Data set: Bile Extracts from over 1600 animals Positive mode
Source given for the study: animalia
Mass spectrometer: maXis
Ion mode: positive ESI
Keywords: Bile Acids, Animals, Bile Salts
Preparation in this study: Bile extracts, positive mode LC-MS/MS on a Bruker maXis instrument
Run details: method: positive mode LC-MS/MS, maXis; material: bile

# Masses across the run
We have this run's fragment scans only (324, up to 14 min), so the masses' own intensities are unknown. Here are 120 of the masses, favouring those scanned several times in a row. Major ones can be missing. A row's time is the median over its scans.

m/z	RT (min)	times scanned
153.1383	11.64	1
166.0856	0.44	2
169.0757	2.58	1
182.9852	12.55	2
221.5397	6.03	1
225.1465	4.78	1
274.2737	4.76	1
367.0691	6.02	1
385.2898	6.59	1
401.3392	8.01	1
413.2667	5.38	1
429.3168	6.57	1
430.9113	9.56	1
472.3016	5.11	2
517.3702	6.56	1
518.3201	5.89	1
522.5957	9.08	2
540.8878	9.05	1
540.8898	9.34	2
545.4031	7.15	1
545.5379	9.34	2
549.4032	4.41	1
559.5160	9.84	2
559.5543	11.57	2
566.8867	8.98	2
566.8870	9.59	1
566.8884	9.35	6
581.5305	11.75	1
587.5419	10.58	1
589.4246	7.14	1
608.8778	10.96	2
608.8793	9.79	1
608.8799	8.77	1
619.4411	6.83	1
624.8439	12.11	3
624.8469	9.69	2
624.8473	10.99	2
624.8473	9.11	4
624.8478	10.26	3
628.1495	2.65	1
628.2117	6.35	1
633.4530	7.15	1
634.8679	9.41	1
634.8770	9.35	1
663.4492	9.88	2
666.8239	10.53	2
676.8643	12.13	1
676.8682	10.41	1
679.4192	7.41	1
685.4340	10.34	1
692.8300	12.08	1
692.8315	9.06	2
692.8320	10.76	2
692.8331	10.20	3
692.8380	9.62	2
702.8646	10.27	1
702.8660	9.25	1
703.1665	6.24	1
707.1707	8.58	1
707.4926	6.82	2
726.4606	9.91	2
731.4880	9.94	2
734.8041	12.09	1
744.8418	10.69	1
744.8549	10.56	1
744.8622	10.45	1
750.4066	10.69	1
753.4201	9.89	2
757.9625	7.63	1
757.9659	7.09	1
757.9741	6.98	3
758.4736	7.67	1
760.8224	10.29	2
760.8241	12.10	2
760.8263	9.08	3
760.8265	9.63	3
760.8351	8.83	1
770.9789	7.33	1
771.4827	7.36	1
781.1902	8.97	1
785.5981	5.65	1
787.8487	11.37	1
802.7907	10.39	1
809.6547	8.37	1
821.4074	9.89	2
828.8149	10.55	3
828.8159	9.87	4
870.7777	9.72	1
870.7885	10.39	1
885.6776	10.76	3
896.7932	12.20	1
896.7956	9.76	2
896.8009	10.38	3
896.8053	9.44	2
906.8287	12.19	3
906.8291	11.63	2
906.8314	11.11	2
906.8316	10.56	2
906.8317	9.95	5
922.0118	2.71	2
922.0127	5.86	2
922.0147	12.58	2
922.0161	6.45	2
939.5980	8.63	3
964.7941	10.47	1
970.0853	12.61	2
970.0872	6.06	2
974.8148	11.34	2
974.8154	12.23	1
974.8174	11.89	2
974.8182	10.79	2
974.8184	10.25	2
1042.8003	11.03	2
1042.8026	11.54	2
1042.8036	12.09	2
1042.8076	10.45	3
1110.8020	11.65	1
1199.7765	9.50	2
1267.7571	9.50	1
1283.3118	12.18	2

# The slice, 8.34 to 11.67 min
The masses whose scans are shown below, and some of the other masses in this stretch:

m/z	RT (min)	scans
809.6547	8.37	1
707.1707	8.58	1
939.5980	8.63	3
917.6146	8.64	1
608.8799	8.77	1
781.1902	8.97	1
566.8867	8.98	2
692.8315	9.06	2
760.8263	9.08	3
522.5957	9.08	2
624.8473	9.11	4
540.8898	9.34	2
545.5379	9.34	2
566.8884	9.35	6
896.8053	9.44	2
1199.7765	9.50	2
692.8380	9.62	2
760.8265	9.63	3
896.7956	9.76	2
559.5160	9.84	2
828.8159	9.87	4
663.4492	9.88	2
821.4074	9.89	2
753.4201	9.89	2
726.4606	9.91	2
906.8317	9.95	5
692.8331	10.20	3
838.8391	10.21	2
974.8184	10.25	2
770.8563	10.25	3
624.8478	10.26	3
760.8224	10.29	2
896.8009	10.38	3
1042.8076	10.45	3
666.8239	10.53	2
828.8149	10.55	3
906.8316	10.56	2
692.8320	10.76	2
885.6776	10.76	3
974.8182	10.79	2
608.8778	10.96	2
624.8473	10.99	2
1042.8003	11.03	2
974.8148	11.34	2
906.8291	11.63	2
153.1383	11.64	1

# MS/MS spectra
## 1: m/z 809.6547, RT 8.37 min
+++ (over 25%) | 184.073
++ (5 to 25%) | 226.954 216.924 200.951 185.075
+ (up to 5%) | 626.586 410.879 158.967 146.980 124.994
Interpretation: Likely the lipid SM 42:4;O2 (C47H89N2O6P, [M+H]+). This scan alone may not settle the call.

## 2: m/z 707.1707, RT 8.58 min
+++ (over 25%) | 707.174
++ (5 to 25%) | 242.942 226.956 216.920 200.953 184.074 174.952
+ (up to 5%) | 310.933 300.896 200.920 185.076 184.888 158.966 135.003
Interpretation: Likely siloxane background ion. This scan alone may not settle the call.

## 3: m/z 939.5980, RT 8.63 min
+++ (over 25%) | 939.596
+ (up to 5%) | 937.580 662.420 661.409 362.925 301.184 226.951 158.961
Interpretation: Tentative composition C51H88O13P+. This scan alone may not settle the call.

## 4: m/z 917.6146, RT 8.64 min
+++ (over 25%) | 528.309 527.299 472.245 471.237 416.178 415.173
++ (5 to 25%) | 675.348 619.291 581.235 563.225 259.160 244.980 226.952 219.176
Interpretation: Fragment formulas: 581.235 C32H37O10+, 527.299 C31H43O7+, 471.237 C27H35O7+, 415.173 C23H27O7+. Tentative composition C56H85O10+.
Candidates for C56H84O10 [M+H]+, with the chance of each:
  CC(C)(C)c1cc(CCC(=O)OCC(CO)(COC(=O)CCc2cc(C(C)(C)C)c(O)c(C(C)(C)C)c2)COC(=O)CCc2cc(C(C)(C)C)c(O)c(C(C)(C)C)c2)cc(C(C)(C)C)c1O (41%)
  something else (59%)

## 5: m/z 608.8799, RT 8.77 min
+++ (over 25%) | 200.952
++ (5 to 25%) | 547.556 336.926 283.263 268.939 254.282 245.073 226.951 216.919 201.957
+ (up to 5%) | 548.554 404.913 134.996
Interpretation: Likely inorganic or metal-containing ion.

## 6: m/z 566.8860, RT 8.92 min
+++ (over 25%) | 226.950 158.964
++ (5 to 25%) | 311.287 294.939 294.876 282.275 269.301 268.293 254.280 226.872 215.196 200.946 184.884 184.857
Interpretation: Likely salt cluster ion.

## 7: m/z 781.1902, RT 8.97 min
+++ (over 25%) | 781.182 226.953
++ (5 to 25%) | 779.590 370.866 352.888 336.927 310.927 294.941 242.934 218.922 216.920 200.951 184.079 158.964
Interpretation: Likely siloxane background ion. This scan alone may not settle the call.

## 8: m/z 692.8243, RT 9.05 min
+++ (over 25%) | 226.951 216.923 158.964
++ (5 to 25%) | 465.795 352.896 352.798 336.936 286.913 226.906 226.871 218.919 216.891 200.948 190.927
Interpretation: Likely inorganic or metal-containing ion.

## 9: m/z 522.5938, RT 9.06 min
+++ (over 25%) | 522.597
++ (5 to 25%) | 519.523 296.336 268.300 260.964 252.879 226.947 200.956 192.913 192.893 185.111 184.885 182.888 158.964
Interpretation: Composition C36H76N+; not identified further. This scan alone may not settle the call.

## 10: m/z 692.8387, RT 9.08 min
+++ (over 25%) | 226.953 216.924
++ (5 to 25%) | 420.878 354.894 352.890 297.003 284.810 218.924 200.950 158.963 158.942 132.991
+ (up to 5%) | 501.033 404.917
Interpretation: Likely inorganic or metal-containing ion.

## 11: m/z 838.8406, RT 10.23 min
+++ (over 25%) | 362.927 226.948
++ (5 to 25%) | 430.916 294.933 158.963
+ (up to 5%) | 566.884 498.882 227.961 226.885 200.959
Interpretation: Likely salt cluster ion.

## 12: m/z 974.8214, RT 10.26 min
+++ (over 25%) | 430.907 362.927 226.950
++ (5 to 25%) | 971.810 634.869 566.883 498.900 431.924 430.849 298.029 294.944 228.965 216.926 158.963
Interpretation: Tentative composition C63H108NO6+. This scan alone may not settle the call. Some main peaks are unassigned, so the spectrum may be mixed.

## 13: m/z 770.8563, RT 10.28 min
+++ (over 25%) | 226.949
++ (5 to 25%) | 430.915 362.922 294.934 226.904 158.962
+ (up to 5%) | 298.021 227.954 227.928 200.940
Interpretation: Likely salt cluster ion.

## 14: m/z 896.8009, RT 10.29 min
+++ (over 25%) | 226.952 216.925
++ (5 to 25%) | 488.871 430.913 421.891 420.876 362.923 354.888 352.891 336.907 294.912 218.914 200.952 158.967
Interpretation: Likely salt cluster ion: C11H13N2O26Na10K2+.

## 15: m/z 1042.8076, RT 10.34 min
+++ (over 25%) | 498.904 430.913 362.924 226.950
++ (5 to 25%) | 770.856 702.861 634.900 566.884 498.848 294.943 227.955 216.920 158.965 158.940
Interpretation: Likely salt cluster ion.

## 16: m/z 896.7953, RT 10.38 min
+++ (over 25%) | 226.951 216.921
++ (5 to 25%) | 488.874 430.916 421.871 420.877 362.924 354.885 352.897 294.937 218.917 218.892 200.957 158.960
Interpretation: Likely salt cluster ion: C11H13N2O26Na10K2+.

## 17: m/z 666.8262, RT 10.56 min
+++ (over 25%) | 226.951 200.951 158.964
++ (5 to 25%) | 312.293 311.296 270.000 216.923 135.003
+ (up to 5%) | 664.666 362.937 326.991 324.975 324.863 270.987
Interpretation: Likely inorganic or metal-containing ion.

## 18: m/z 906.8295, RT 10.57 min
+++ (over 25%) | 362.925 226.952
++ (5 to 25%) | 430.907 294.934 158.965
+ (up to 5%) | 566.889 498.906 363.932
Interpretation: Likely salt cluster ion.

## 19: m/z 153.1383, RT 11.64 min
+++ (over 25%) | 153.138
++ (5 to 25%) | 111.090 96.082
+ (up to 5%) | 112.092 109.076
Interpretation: Assigned product ions: 109.076 C6H9N2+, 96.082 C6H10N+. Composition C9H17N2+; not identified further.

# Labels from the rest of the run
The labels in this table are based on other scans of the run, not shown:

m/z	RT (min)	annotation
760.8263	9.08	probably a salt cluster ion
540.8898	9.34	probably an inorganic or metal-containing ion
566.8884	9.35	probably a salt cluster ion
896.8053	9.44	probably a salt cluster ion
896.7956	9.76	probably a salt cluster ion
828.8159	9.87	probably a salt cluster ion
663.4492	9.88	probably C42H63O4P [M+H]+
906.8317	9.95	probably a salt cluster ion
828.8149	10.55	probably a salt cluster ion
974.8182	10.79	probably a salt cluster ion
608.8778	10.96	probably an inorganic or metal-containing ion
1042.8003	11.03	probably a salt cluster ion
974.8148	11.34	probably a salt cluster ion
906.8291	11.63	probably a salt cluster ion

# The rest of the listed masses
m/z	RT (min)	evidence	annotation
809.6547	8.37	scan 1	likely SM 42:4;O2, C47H89N2O6P [M+H]+
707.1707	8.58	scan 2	probably a siloxane background ion
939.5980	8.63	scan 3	tentatively C51H88O13P+
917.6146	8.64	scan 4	tentatively C56H85O10+
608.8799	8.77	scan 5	probably an inorganic or metal-containing ion
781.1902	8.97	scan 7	probably a siloxane background ion
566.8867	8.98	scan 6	probably a salt cluster ion
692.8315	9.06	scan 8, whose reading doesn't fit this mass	unknown
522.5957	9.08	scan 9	probably C36H76N+
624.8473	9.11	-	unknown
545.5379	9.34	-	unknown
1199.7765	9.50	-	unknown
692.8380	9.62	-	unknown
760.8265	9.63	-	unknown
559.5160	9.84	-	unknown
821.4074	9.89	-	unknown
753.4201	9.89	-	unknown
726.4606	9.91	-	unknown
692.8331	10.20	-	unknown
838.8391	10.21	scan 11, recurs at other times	probably a salt cluster ion (perhaps background, or a peak's tail)
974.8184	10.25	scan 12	tentatively C63H108NO6+ (the spectrum may be mixed)
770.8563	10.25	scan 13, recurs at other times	probably a salt cluster ion (perhaps background, or a peak's tail)
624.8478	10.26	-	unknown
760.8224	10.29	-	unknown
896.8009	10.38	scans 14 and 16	probably a salt cluster ion
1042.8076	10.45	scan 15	probably a salt cluster ion
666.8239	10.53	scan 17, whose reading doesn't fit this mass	unknown
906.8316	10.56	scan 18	probably a salt cluster ion
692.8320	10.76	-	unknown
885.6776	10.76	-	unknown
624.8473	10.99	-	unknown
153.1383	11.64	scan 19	C9H17N2+